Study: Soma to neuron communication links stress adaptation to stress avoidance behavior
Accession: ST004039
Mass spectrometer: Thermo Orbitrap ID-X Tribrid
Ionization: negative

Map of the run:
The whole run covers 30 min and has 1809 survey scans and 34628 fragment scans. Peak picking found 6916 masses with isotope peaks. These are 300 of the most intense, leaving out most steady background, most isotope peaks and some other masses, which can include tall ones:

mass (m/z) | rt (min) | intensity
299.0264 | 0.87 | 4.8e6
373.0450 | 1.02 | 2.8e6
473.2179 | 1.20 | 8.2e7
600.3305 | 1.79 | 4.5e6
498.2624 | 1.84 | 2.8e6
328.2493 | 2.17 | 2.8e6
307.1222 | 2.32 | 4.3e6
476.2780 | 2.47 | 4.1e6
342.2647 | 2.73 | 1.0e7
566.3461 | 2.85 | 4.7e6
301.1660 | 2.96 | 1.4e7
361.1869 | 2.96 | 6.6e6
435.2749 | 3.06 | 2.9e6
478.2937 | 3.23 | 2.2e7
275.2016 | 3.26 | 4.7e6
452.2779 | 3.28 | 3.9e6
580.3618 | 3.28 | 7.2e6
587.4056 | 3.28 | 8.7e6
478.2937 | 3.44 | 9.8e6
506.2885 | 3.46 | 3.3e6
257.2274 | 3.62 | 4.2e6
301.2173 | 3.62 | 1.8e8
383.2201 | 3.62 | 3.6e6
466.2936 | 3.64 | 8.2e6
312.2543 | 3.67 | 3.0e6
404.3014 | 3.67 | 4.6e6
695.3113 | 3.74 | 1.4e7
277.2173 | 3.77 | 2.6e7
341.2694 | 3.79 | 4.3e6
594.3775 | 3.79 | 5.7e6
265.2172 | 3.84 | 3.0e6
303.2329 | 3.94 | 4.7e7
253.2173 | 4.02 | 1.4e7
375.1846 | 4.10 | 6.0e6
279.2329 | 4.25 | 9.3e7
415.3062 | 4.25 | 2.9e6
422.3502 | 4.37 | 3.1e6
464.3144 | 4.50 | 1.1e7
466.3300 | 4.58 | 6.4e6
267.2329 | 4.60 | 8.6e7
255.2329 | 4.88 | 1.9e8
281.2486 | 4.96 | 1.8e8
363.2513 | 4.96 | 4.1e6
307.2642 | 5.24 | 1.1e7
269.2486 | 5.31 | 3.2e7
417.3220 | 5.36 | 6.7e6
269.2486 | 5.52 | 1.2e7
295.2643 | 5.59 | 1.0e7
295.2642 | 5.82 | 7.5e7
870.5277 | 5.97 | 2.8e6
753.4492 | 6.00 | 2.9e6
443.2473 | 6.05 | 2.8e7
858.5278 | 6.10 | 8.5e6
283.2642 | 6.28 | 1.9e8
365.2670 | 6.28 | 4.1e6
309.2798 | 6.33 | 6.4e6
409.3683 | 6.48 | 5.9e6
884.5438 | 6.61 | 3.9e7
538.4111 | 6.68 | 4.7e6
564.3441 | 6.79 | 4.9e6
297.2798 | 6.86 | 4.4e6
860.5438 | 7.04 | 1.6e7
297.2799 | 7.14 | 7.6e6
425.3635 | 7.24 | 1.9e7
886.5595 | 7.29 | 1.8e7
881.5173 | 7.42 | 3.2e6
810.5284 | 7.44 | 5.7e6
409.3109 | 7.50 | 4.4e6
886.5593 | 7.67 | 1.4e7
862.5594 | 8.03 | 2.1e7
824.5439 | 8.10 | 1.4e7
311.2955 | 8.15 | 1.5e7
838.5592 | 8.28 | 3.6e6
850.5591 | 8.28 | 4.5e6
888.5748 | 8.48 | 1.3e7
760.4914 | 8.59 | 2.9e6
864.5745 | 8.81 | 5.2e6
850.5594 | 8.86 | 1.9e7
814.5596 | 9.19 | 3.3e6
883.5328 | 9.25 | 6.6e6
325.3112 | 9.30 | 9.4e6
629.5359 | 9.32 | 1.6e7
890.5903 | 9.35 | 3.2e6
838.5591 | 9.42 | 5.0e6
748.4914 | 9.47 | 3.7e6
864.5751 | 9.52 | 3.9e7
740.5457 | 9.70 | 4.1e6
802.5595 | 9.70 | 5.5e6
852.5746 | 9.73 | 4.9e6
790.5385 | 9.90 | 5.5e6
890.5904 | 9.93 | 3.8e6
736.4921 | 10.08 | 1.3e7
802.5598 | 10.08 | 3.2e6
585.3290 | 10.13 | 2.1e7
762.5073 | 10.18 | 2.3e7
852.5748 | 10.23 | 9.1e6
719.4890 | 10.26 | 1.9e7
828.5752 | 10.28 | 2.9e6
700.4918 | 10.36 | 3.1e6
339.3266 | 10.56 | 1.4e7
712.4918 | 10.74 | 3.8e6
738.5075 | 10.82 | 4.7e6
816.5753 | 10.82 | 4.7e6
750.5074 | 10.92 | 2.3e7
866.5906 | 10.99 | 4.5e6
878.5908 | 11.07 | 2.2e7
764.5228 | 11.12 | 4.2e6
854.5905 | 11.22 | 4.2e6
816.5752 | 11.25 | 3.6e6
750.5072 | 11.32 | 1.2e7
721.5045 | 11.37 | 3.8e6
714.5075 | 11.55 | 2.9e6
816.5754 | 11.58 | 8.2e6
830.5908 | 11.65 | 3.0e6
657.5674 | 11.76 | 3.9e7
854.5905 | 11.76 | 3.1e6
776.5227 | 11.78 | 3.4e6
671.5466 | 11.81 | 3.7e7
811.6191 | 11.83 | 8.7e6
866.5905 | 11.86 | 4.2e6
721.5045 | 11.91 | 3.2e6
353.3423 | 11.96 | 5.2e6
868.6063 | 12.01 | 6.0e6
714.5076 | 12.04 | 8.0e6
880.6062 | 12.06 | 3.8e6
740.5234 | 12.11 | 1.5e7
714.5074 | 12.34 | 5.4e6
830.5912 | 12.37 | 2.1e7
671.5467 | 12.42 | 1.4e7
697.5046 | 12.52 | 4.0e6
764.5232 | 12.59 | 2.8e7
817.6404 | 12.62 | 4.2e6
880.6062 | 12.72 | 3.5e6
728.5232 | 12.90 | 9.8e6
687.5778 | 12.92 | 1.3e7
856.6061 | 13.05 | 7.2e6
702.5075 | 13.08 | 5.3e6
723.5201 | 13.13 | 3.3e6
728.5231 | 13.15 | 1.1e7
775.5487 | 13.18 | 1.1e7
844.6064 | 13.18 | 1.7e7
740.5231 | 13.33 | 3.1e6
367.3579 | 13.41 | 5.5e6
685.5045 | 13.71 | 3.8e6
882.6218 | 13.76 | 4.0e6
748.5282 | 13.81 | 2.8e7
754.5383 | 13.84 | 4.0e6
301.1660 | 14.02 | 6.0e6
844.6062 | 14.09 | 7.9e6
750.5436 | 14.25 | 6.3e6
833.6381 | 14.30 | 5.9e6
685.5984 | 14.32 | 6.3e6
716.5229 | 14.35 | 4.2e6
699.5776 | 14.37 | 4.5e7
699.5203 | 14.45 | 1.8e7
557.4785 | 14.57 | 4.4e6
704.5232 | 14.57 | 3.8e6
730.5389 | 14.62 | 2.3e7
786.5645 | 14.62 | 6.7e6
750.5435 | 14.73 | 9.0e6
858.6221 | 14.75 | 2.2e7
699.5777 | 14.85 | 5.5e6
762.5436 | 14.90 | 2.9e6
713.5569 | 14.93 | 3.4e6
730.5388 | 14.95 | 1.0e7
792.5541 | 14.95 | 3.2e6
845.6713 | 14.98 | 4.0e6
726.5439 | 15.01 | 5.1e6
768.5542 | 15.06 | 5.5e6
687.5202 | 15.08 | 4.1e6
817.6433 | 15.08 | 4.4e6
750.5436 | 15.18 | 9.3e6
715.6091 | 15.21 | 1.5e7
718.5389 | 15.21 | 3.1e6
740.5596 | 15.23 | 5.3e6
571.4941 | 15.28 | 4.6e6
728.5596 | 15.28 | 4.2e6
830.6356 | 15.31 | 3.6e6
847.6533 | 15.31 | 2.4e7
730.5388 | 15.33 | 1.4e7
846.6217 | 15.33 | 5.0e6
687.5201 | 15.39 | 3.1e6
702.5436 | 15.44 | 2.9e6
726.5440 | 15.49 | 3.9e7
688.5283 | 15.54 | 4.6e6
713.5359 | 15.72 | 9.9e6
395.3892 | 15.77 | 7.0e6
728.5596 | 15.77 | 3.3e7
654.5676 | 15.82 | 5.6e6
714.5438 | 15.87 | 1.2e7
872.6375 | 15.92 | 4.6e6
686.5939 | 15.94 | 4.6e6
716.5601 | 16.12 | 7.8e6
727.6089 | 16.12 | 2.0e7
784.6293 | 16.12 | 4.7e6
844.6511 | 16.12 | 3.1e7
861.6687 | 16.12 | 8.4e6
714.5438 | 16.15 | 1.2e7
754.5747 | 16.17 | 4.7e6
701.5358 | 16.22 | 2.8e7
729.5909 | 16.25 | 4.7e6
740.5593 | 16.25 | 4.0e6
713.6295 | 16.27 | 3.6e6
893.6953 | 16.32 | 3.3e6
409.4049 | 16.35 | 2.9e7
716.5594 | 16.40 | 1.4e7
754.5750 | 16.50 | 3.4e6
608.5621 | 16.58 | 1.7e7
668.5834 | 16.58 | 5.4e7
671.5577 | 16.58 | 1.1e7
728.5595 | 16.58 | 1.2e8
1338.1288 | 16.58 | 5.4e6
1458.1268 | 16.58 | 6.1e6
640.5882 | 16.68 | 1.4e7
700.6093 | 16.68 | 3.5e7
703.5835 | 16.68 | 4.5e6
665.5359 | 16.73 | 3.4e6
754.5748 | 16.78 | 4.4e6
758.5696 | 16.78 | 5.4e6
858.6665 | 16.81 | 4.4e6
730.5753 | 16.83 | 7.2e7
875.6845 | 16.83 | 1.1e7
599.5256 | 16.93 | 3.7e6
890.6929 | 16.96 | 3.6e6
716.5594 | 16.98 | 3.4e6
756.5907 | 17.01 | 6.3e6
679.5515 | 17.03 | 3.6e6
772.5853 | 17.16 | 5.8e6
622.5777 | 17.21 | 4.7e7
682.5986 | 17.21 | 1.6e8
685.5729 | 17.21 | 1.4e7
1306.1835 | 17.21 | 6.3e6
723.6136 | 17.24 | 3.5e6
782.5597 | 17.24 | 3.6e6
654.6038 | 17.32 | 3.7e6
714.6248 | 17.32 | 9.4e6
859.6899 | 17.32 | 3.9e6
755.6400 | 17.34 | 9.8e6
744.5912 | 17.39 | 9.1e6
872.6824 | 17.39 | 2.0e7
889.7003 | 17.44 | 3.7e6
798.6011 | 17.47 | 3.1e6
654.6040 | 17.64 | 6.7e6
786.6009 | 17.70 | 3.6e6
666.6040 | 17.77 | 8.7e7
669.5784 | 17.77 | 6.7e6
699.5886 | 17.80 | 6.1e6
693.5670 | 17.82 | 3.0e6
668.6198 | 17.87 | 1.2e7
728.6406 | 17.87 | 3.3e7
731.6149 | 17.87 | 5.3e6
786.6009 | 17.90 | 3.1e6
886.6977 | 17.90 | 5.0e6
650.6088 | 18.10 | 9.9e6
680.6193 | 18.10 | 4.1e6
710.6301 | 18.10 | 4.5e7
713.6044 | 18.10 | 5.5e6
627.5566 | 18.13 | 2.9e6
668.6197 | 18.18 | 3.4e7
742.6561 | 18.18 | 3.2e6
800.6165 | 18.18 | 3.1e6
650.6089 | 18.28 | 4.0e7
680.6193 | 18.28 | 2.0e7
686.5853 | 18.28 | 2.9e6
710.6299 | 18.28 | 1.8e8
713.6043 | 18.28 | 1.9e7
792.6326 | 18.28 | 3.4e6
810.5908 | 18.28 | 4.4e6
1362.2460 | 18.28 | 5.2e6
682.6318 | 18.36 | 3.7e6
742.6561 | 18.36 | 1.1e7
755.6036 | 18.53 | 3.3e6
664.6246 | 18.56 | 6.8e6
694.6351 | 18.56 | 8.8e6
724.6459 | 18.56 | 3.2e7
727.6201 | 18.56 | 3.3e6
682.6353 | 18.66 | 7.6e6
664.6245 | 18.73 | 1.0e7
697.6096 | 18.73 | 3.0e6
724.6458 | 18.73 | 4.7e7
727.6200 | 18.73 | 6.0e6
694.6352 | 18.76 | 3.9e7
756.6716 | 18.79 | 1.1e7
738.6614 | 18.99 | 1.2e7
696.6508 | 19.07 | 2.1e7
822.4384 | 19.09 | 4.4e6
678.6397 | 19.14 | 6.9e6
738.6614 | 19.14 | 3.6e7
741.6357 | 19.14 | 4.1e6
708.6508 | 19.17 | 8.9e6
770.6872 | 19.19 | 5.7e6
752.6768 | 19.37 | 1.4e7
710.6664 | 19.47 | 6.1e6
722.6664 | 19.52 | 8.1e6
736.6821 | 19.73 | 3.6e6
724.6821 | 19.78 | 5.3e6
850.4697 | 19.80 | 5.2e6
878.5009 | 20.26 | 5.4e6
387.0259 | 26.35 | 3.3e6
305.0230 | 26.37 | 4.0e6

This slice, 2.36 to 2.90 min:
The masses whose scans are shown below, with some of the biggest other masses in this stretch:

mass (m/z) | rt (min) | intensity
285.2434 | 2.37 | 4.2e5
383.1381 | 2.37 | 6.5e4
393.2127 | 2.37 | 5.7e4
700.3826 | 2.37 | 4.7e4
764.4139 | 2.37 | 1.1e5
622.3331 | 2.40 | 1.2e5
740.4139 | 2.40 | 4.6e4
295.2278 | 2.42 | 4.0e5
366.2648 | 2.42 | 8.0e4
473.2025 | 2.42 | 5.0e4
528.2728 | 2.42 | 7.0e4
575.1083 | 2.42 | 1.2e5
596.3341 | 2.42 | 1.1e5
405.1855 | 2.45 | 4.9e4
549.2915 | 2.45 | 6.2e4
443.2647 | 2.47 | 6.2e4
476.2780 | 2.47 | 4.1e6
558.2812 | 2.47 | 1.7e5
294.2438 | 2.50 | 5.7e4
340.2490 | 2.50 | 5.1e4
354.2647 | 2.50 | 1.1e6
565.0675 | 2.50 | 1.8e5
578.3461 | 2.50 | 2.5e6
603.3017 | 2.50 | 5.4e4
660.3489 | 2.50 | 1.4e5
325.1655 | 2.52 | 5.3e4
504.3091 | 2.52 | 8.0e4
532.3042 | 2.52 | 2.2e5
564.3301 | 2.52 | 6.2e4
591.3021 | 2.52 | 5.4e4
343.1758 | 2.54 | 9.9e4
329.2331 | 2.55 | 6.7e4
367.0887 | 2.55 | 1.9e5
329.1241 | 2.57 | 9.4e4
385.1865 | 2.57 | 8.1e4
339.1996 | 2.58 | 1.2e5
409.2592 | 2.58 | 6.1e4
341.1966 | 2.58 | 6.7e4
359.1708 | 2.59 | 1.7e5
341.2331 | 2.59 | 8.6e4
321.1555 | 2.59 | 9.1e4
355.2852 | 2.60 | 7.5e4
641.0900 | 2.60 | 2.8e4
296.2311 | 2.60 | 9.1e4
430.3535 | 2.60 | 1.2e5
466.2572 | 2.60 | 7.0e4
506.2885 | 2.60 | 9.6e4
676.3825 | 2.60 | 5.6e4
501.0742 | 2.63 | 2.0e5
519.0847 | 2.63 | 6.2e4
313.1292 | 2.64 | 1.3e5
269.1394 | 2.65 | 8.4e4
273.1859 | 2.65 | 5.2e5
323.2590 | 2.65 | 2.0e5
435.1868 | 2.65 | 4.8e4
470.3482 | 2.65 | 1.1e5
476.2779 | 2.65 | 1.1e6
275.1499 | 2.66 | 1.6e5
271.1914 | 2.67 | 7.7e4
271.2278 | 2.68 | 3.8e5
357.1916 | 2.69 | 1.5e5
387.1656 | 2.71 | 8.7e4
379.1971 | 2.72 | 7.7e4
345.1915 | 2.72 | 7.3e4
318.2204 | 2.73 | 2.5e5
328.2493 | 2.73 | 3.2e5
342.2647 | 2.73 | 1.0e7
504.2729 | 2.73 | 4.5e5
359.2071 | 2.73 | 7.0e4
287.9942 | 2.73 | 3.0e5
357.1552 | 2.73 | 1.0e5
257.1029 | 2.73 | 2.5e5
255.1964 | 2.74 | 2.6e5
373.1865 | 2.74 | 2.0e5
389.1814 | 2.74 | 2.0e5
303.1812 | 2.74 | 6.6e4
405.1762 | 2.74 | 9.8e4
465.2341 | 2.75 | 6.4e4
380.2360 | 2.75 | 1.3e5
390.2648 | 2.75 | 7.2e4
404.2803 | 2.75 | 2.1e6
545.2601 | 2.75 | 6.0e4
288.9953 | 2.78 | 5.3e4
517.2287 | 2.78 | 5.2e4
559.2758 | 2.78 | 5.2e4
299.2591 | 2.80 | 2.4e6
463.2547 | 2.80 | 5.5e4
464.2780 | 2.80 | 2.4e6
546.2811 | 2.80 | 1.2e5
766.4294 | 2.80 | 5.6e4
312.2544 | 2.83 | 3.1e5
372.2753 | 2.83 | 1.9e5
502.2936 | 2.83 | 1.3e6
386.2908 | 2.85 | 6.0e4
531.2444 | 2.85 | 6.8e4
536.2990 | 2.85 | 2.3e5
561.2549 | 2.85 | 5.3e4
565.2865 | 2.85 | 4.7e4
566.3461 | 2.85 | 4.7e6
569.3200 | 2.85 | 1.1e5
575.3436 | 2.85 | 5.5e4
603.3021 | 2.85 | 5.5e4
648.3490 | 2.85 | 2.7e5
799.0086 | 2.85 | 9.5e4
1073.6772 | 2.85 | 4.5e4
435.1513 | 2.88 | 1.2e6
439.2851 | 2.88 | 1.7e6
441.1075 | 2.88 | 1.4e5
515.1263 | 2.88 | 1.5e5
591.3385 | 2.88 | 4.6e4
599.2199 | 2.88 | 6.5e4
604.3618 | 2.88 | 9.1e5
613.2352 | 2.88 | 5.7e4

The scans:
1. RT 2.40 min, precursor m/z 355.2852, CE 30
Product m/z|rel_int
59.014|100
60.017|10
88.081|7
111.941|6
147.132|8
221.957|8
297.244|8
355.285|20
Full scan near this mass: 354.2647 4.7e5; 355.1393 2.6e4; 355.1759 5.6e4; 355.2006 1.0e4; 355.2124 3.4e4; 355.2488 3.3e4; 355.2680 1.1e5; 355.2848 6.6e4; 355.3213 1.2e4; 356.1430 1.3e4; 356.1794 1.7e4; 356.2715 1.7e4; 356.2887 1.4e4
The ion is C21H39O4-.
Fragment ions: m/z 59.014 C2H3O2-; m/z 297.244 C18H33O3- loss of C3H6O; m/z 355.285 C21H39O4- (precursor)

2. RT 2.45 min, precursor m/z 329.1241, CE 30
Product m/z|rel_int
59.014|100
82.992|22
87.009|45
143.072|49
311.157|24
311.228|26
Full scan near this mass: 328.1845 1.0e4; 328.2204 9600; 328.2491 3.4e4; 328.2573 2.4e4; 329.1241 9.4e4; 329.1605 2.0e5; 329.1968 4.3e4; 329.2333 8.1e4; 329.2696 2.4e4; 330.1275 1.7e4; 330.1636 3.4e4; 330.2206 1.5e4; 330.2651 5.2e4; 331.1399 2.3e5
The ion is C15H21O8-. A better scan would help confirm this. The spectrum may be mixed.
Fragment ions: m/z 59.014 C2H3O2-; m/z 87.009 C3H3O3-; m/z 143.072 C7H11O3- loss of C8H10O5

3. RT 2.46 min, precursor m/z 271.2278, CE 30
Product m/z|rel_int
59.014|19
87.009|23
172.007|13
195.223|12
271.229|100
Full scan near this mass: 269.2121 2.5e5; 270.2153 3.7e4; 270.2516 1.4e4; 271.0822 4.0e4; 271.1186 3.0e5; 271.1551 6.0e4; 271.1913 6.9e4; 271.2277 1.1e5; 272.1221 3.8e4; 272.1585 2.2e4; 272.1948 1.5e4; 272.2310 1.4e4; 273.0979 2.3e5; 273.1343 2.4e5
Best ion formula, uncertain: C16H31O3-. The spectrum may be mixed.
Fragment ions: m/z 59.014 C2H3O2-; m/z 87.009 C3H3O3- loss of C13H28; m/z 271.229 C16H31O3- (precursor)

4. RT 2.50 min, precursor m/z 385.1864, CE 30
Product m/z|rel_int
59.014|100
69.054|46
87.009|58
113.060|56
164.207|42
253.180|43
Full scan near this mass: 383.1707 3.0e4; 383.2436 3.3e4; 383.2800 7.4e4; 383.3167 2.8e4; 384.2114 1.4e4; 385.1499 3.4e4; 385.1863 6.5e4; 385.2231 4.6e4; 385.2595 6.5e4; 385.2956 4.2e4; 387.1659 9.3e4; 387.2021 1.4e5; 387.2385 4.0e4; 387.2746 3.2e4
The ion is C19H29O8-.
Fragment ions: m/z 59.014 C2H3O2-; m/z 87.009 C3H3O3-; m/z 113.060 C6H9O2-

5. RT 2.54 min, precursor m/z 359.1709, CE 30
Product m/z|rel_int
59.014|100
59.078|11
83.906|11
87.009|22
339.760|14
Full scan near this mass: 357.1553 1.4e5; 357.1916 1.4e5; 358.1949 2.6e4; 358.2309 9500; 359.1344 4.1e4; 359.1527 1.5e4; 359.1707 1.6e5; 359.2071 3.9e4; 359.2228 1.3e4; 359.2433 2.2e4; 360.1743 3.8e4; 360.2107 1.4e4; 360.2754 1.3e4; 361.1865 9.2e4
The ion is C17H27O8-.
Fragment ions: m/z 59.014 C2H3O2-; m/z 87.009 C3H3O3-

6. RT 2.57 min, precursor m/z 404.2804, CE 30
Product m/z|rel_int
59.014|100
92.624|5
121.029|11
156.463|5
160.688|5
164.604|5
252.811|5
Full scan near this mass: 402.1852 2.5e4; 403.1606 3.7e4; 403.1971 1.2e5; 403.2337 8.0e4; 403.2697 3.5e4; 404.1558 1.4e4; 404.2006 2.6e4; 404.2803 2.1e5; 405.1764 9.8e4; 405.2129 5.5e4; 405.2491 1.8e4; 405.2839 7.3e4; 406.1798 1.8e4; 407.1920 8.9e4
The ion is C24H38NO4-.
Fragment ions: m/z 59.014 C2H3O2-; m/z 121.029 C7H5O2-

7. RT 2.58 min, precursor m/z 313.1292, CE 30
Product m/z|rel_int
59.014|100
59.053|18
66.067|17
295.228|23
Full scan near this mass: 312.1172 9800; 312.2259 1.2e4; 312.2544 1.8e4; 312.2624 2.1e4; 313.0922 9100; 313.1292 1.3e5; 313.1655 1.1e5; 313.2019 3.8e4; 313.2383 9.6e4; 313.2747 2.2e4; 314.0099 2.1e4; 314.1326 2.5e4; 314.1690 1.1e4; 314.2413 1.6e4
Best ion formula, uncertain: C15H21O7-. The spectrum may be mixed.
Fragment ions: m/z 59.014 C2H3O2-

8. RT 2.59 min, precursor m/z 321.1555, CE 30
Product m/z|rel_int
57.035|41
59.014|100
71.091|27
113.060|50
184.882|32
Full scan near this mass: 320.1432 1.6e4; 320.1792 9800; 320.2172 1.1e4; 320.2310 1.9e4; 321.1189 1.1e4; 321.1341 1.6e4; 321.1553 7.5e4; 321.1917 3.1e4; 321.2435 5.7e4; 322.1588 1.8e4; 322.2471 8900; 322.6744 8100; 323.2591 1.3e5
The ion is C14H25O8-.
Fragment ions: m/z 57.035 C3H5O-; m/z 59.014 C2H3O2-; m/z 113.060 C6H9O2-

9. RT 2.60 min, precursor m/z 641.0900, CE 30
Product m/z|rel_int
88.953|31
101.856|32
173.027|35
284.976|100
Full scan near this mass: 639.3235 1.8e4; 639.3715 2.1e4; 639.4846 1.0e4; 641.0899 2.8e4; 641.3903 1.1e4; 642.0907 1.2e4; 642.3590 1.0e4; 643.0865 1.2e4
Reads as inorganic or metal-containing ion.

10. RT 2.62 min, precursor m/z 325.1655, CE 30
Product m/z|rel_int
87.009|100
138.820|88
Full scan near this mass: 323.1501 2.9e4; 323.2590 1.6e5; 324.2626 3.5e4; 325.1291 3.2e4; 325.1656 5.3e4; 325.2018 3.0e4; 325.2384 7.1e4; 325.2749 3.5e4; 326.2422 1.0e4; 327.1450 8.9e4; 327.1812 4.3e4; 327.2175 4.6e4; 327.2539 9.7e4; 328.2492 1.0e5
The ion is C17H25O6-. This ion alone may not settle the call.
Fragment ions: m/z 87.009 C3H3O3-

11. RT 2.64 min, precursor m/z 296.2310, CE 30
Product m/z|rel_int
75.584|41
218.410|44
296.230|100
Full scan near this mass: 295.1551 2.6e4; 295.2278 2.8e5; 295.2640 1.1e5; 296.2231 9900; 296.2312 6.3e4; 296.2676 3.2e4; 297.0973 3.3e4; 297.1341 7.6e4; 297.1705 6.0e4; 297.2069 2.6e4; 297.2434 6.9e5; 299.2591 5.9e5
Best ion formula, uncertain: C18H31O3-. What was isolated is the M+1 isotope of that ion.

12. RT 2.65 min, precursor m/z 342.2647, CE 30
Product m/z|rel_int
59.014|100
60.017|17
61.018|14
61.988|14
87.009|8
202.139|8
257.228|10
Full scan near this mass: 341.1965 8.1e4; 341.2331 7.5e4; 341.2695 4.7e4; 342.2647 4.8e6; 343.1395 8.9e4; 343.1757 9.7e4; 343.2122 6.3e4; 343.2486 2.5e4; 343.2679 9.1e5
The ion is C19H36NO4-.
Fragment ions: m/z 59.014 C2H3O2-; m/z 87.009 C3H3O3-

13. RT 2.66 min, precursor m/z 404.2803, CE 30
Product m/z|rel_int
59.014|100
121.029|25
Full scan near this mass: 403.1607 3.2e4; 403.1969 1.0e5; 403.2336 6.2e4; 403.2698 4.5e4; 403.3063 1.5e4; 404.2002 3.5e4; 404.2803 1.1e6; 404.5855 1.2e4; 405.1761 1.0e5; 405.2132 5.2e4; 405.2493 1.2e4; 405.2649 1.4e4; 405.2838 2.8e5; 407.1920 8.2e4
The ion is C24H38NO4-.
Fragment ions: m/z 59.014 C2H3O2-; m/z 121.029 C7H5O2-

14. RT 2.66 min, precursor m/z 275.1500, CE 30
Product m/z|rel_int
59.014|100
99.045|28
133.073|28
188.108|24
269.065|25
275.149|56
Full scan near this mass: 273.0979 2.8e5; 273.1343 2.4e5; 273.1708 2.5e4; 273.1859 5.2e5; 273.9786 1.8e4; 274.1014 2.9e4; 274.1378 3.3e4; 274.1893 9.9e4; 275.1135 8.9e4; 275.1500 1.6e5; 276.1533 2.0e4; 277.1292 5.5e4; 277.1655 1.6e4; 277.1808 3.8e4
The ion is C13H23O6-.
Fragment ions: m/z 59.014 C2H3O2-; m/z 99.045 C5H7O2- loss of C8H16O4; m/z 275.149 C13H23O6- (precursor)

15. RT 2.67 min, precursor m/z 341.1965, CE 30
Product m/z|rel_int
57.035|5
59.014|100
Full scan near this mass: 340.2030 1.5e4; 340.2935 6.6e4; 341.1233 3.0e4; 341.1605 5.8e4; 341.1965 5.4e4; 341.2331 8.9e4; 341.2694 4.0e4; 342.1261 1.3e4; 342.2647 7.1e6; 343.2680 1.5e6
The ion is C18H29O6-.
Fragment ions: m/z 57.035 C3H5O-; m/z 59.014 C2H3O2-

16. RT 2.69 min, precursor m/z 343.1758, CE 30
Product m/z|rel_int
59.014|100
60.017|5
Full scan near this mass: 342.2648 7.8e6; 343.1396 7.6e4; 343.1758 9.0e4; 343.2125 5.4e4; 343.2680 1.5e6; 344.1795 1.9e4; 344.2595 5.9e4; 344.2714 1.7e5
The ion is C17H27O7-.
Fragment ions: m/z 59.014 C2H3O2-

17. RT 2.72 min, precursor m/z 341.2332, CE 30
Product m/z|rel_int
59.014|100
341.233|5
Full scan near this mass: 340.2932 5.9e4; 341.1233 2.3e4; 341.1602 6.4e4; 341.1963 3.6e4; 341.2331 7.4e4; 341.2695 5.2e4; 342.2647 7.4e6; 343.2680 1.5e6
The ion is C19H33O5-.
Fragment ions: m/z 59.014 C2H3O2-; m/z 341.233 C19H33O5- (precursor)

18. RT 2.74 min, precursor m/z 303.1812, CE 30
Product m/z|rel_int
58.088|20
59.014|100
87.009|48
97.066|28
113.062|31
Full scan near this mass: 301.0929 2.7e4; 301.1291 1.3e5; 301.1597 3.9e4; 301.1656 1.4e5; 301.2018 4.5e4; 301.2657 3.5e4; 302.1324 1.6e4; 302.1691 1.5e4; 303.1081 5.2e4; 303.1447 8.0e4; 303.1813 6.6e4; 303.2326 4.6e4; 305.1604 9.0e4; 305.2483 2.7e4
The ion is C15H27O6-.
Fragment ions: m/z 59.014 C2H3O2-; m/z 87.009 C3H3O3-; m/z 97.066 C6H9O-; m/z 113.062 C6H9O2- loss of C9H18O4

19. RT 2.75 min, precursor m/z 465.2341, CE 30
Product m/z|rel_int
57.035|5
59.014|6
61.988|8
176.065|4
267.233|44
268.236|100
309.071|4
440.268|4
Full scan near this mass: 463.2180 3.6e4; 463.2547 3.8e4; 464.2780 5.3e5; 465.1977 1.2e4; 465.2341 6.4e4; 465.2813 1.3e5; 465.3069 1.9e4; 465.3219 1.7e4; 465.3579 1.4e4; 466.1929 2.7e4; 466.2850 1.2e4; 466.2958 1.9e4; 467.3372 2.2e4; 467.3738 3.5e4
Best ion formula, uncertain: C21H37O11-. This ion alone may not settle the call. Some main peaks are unassigned, so the spectrum may be mixed. The spectrum may be mixed.

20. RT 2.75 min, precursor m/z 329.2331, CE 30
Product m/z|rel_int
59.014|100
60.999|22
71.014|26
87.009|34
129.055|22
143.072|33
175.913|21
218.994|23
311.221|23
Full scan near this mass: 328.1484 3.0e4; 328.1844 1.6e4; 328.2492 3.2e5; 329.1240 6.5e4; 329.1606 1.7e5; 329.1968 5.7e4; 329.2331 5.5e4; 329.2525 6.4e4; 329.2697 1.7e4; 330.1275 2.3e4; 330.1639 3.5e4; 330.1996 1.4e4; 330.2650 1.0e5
The ion is C18H33O5-.
Fragment ions: m/z 59.014 C2H3O2-; m/z 71.014 C3H3O2-; m/z 87.009 C3H3O3-; m/z 129.055 C6H9O3-; m/z 143.072 C7H11O3- loss of C11H22O2

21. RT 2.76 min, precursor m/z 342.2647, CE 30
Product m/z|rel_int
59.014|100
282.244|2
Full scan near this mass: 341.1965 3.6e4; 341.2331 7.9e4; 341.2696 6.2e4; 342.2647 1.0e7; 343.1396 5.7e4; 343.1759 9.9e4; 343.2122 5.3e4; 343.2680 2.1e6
The ion is C19H36NO4-.
Fragment ions: m/z 59.014 C2H3O2-

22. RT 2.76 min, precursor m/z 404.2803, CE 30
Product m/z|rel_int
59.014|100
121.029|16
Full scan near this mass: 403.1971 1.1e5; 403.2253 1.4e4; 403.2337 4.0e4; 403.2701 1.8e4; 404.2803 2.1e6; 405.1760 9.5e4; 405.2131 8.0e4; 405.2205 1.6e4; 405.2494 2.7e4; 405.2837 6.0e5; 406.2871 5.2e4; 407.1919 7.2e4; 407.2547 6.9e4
The ion is C24H38NO4-.
Fragment ions: m/z 59.014 C2H3O2-; m/z 121.029 C7H5O2-

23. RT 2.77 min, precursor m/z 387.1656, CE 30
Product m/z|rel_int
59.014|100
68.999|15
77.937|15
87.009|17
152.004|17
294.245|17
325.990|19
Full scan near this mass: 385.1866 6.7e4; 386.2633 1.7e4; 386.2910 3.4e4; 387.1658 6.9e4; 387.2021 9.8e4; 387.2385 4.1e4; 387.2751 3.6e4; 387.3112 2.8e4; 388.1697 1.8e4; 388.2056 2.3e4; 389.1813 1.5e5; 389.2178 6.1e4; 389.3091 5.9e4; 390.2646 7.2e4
Best ion formula, uncertain: C18H27O9-. The spectrum may be mixed.
Fragment ions: m/z 59.014 C2H3O2-; m/z 68.999 C3HO2-; m/z 87.009 C3H3O3-

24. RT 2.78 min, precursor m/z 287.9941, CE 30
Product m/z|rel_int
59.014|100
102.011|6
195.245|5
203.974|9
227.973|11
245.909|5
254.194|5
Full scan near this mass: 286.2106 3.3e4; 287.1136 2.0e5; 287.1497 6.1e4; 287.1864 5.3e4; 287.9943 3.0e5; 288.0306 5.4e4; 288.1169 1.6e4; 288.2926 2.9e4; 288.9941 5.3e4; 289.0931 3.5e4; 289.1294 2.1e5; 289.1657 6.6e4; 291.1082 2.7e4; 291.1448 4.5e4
Ranked ion formulas (unconfirmed): C8H8N3O5P2- 0.33. Precursor loses C2H4O2 to 227.973.

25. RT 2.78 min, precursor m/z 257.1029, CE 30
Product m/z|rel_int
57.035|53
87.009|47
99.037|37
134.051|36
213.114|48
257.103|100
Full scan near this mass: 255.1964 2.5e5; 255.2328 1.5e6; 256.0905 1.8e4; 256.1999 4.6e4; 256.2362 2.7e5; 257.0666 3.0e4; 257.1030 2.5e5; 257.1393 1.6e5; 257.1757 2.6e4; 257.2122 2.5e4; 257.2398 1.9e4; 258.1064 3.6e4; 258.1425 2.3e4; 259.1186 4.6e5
Best ion formula, uncertain: C12H17O6-. The spectrum may be mixed.
Fragment ions: m/z 57.035 C3H5O-; m/z 87.009 C3H3O3- loss of C9H14O3; m/z 213.114 C11H17O4- loss of CO2; m/z 257.103 C12H17O6- (precursor)

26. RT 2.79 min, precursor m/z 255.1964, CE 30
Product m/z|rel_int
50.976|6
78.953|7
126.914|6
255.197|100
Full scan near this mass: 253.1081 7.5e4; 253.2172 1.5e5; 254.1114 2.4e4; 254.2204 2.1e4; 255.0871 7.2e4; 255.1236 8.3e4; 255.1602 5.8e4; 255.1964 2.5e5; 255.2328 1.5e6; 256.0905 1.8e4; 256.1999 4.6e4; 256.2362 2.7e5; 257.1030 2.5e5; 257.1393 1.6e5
Best ion formula, uncertain: C15H27O3-. A better scan would help confirm this. The spectrum may be mixed.

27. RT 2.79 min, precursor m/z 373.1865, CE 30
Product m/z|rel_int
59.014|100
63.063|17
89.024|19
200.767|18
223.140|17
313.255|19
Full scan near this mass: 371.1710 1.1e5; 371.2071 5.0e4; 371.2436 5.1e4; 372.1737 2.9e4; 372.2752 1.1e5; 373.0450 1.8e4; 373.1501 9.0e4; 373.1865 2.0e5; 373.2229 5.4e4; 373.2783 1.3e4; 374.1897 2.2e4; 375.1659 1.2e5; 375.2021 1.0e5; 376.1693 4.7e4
Best ion formula, uncertain: C18H29O8-.
Fragment ions: m/z 59.014 C2H3O2-; m/z 89.024 C3H5O3-

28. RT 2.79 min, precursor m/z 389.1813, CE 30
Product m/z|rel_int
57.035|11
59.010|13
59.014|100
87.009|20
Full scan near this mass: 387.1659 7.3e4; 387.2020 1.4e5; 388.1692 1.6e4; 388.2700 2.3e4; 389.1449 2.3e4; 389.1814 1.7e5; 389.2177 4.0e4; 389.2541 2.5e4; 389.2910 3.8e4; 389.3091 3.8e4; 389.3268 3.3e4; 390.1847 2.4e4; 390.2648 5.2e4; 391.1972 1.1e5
The ion is C18H29O9-. A better scan would help confirm this. The spectrum may be mixed.
Fragment ions: m/z 57.035 C3H5O-; m/z 59.014 C2H3O2-; m/z 87.009 C3H3O3-

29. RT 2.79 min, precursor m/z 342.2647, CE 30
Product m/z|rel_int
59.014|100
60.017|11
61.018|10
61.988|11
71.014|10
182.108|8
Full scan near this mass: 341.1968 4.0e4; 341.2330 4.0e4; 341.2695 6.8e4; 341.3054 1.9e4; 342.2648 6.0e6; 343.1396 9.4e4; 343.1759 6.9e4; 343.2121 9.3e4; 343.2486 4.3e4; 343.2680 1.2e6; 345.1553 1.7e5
The ion is C19H36NO4-.
Fragment ions: m/z 59.014 C2H3O2-; m/z 71.014 C3H3O2-

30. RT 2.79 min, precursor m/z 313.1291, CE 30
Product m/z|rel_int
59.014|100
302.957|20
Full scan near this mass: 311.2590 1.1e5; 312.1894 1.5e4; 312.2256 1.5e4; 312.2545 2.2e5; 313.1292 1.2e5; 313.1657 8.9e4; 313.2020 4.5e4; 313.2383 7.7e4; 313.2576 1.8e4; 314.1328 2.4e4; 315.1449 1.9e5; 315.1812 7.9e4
Best ion formula, uncertain: C15H21O7-. A better scan would help confirm this. The spectrum may be mixed.
Fragment ions: m/z 59.014 C2H3O2-

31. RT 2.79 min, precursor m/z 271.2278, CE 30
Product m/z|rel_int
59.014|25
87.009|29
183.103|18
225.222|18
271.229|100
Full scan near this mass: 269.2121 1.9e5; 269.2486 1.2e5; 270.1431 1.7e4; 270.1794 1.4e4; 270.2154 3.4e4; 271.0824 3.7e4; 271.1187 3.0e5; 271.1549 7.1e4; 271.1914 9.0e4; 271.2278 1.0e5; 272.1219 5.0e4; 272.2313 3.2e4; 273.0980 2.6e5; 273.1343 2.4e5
The ion is C16H31O3-.
Fragment ions: m/z 59.014 C2H3O2-; m/z 87.009 C3H3O3- loss of C13H28; m/z 225.222 C15H29O- loss of CH2O2; m/z 271.229 C16H31O3- (precursor)

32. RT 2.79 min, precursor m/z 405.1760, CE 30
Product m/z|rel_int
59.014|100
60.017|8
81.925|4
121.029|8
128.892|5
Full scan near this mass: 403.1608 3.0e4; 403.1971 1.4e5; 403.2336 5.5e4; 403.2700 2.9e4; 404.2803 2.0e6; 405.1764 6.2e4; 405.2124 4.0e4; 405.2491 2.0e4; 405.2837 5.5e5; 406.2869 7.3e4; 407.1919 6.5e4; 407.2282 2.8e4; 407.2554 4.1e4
Best ion formula, uncertain: C18H29O10-. A better scan would help confirm this. The spectrum may be mixed.
Fragment ions: m/z 59.014 C2H3O2-; m/z 121.029 C7H5O2-

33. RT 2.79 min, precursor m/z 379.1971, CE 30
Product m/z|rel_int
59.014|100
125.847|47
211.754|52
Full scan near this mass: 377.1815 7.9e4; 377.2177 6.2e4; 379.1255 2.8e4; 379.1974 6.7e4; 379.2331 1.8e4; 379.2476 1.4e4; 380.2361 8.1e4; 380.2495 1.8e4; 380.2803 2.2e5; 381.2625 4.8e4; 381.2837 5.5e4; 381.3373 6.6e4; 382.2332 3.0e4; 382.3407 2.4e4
Best ion formula, uncertain: C17H31O9-.
Fragment ions: m/z 59.014 C2H3O2-

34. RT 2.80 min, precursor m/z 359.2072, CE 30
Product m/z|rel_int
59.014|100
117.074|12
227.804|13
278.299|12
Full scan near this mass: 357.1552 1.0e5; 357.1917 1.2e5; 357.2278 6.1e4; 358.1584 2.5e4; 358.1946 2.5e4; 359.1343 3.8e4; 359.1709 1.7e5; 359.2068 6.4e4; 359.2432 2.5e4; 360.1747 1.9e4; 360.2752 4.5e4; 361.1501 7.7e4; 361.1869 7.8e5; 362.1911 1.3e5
Best ion formula, uncertain: C18H31O7-. The spectrum may be mixed.
Fragment ions: m/z 59.014 C2H3O2-

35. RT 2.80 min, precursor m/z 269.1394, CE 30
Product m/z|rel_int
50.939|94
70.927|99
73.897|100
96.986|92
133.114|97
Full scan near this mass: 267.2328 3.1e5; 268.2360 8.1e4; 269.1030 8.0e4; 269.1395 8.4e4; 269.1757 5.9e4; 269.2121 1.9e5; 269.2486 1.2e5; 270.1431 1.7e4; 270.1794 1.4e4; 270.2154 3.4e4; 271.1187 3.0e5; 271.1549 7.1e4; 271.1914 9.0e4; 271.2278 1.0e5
Best ion formula, uncertain: C14H21O5-. A better scan would help confirm this. The spectrum may be mixed.

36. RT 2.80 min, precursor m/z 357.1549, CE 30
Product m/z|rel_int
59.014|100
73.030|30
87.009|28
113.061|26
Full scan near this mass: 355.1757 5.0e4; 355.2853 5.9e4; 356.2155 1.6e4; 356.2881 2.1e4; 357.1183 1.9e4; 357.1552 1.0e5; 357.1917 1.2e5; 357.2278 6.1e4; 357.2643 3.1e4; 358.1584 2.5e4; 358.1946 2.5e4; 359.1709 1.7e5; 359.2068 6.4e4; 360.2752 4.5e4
The ion is C17H25O8-.
Fragment ions: m/z 59.014 C2H3O2-; m/z 73.030 C3H5O2-; m/z 87.009 C3H3O3-; m/z 113.061 C6H9O2-

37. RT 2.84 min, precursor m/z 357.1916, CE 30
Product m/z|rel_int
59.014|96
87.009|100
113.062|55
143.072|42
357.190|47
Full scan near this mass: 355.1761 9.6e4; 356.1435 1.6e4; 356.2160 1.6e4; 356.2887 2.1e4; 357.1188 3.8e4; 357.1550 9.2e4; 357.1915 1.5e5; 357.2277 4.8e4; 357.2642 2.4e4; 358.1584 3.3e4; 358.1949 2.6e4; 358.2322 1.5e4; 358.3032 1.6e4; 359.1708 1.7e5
The ion is C18H29O7-.
Fragment ions: m/z 59.014 C2H3O2-; m/z 87.009 C3H3O3-; m/z 143.072 C7H11O3-; m/z 357.190 C18H29O7- (precursor)

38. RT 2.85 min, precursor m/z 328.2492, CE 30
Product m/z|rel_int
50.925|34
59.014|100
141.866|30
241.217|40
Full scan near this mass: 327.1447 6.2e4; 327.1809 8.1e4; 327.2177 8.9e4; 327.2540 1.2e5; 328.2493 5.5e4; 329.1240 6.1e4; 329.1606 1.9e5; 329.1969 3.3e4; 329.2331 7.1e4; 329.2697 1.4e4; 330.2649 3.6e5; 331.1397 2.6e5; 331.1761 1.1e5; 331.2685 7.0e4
Appears at about the same time as scan 12, and the two masses fit one molecule, C17H33NO2, as [M+CH3COO]- there and [M+HCOO]- here. The ion is then C18H34NO4-.
Fragment ions: m/z 59.014 C2H3O2-; m/z 241.217 C15H29O2- loss of C3H5NO2

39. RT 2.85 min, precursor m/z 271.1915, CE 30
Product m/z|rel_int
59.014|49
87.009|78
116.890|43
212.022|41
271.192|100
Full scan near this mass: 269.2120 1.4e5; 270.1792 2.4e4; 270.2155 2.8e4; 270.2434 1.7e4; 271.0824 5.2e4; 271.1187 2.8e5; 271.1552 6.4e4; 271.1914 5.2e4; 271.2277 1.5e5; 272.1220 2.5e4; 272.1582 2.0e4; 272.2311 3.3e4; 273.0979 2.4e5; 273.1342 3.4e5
The ion is C15H27O4-.
Fragment ions: m/z 59.014 C2H3O2-; m/z 87.009 C3H3O3- loss of C12H24O; m/z 271.192 C15H27O4- (precursor)

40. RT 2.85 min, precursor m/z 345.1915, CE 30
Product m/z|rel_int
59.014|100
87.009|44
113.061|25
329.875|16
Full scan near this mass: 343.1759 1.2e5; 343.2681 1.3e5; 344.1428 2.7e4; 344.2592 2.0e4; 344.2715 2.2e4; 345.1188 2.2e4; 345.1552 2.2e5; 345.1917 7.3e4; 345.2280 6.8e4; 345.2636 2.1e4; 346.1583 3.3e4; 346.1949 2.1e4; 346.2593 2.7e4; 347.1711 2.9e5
The ion is C17H29O7-.
Fragment ions: m/z 59.014 C2H3O2-; m/z 87.009 C3H3O3-; m/z 113.061 C6H9O2-

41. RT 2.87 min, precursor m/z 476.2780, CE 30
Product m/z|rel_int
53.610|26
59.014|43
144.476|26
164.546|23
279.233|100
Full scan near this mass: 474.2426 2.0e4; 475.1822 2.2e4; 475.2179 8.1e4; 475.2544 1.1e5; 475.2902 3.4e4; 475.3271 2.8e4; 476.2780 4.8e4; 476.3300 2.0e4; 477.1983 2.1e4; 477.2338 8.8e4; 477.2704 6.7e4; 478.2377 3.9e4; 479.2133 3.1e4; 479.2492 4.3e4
A weak lead: LPE 18:2, C23H44NO7P, [M-H]-. A better scan would help confirm this.
Fragment ions: m/z 59.014 C2H3O2-; m/z 279.233 C18H31O2- loss of C5H12NO5P

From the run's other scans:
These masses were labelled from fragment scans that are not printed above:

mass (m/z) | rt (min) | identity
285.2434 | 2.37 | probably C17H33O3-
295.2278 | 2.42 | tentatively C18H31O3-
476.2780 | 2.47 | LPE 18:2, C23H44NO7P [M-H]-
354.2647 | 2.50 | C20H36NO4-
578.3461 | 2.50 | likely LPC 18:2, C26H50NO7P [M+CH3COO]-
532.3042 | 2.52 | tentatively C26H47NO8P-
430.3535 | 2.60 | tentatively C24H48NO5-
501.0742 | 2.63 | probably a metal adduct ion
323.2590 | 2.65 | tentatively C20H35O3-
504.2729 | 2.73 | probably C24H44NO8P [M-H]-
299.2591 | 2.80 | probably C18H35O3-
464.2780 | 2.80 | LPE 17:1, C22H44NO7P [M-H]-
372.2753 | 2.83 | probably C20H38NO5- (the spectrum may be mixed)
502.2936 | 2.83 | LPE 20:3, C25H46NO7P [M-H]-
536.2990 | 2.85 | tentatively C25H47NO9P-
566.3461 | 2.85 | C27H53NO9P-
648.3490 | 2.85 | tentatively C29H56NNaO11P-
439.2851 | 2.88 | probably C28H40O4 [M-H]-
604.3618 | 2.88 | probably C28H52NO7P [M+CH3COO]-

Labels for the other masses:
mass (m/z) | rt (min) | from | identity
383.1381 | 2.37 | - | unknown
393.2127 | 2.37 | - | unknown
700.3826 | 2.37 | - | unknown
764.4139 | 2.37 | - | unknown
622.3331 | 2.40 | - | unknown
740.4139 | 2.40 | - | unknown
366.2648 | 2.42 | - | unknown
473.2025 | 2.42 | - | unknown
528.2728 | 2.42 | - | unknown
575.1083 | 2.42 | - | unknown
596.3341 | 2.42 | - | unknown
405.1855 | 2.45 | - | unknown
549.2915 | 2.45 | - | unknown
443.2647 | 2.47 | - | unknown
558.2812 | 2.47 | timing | probably [M-H+CH3COONa]- of the molecule that gives 476.2780 (LPE 18:2)
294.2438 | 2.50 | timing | probably [M-H]- of the molecule that gives 354.2647 (C18H33NO2)
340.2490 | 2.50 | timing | probably [M+HCOO]- of the molecule that gives 354.2647 (C18H33NO2)
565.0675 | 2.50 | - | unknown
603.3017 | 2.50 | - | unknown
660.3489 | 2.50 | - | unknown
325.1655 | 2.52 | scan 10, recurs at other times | probably C17H25O6- (perhaps background, or a peak's tail)
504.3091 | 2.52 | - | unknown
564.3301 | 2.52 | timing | probably [M+HCOO]- of the molecule that gives 578.3461 (likely LPC 18:2)
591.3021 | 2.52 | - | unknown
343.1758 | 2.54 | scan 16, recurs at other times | C17H27O7- (perhaps background, or a peak's tail)
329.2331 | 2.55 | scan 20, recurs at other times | C18H33O5- (perhaps background, or a peak's tail)
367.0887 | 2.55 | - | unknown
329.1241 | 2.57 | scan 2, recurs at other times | probably C15H21O8- (the spectrum may be mixed) (perhaps background, or a peak's tail)
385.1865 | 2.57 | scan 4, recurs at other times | C19H29O8- (perhaps background, or a peak's tail)
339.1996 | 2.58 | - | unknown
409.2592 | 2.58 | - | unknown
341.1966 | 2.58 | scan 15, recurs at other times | C18H29O6- (perhaps background, or a peak's tail)
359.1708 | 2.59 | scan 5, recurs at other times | C17H27O8- (perhaps background, or a peak's tail)
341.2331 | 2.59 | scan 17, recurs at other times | C19H33O5- (perhaps background, or a peak's tail)
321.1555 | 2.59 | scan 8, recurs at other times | C14H25O8- (perhaps background, or a peak's tail)
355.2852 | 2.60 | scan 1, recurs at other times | C21H39O4- (perhaps background, or a peak's tail)
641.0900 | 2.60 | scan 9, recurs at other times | probably an inorganic or metal-containing ion (perhaps background, or a peak's tail)
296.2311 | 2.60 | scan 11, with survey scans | probably an isotope peak of 295.2278
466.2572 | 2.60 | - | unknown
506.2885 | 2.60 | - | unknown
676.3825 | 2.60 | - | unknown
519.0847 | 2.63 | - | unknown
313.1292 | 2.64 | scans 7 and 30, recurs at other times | tentatively C15H21O7- (the spectrum may be mixed) (perhaps background, or a peak's tail)
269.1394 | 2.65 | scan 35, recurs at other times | tentatively C14H21O5- (the spectrum may be mixed) (perhaps background, or a peak's tail)
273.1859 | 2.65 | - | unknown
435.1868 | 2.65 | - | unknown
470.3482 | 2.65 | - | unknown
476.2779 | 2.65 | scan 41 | tentatively LPE 18:2, C23H44NO7P [M-H]-
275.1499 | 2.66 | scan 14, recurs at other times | C13H23O6- (perhaps background, or a peak's tail)
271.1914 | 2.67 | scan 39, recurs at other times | C15H27O4- (perhaps background, or a peak's tail)
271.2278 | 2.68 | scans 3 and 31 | tentatively C16H31O3- (the spectrum may be mixed)
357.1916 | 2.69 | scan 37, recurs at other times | C18H29O7- (perhaps background, or a peak's tail)
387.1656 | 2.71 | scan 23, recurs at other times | tentatively C18H27O9- (the spectrum may be mixed) (perhaps background, or a peak's tail)
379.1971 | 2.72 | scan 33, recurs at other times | tentatively C17H31O9- (perhaps background, or a peak's tail)
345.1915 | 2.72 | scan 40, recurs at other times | C17H29O7- (perhaps background, or a peak's tail)
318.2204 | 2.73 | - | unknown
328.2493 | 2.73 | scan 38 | C18H34NO4-
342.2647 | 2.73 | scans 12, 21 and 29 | C19H36NO4-
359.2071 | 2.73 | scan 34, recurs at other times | tentatively C18H31O7- (the spectrum may be mixed) (perhaps background, or a peak's tail)
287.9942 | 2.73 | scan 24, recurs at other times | unknown (perhaps background, or a peak's tail)
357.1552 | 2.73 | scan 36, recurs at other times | C17H25O8- (perhaps background, or a peak's tail)
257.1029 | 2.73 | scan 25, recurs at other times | tentatively C12H17O6- (the spectrum may be mixed) (perhaps background, or a peak's tail)
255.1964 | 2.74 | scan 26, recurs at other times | tentatively C15H27O3- (the spectrum may be mixed) (perhaps background, or a peak's tail)
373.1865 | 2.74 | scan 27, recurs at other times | tentatively C18H29O8- (perhaps background, or a peak's tail)
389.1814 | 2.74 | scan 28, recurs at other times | probably C18H29O9- (the spectrum may be mixed) (perhaps background, or a peak's tail)
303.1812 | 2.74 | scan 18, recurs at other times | C15H27O6- (perhaps background, or a peak's tail)
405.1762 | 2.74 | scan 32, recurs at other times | tentatively C18H29O10- (the spectrum may be mixed) (perhaps background, or a peak's tail)
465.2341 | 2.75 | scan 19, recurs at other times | tentatively C21H37O11- (the spectrum may be mixed) (perhaps background, or a peak's tail)
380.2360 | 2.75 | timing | probably [M+Cl]- of the molecule that gives 404.2803 (C22H35NO2)
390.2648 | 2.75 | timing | probably [M+HCOO]- of the molecule that gives 404.2803 (C22H35NO2)
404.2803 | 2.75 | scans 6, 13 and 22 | C24H38NO4-, which with 390.2648 and 380.2360 fits [M+CH3COO]- of C22H35NO2
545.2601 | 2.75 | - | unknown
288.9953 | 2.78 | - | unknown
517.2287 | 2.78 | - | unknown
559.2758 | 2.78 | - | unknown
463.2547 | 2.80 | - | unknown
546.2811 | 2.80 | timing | probably [M-H+CH3COONa]- of the molecule that gives 464.2780 (LPE 17:1)
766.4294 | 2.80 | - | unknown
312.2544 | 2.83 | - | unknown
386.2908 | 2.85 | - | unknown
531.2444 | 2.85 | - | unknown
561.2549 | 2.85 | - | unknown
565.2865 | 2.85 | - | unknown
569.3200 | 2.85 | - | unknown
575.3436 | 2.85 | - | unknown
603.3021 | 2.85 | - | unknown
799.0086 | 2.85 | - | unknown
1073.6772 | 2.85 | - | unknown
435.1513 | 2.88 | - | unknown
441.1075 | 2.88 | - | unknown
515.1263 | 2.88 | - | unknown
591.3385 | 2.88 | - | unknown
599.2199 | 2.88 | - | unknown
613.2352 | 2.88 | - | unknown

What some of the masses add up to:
- At 2.47 min, 2 masses probably come from one molecule, LPE 18:2 (C23H44NO7P): 476.2780 [M-H]- and 558.2812 [M-H+CH3COONa]-.
- At 2.50 min, 2 masses probably come from one molecule, likely LPC 18:2 (C26H50NO7P): 578.3461 [M+CH3COO]- and 564.3301 [M+HCOO]-.
- At 2.50 min, 3 masses probably come from one molecule, C18H33NO2: 354.2647 [M+CH3COO]-, 294.2438 [M-H]- and 340.2490 [M+HCOO]-.
- At 2.75 min, 3 masses probably come from one molecule, C22H35NO2: 404.2803 [M+CH3COO]-, 390.2648 [M+HCOO]- and 380.2360 [M+Cl]-.
- At 2.80 min, 2 masses probably come from one molecule, LPE 17:1 (C22H44NO7P): 464.2780 [M-H]- and 546.2811 [M-H+CH3COONa]-.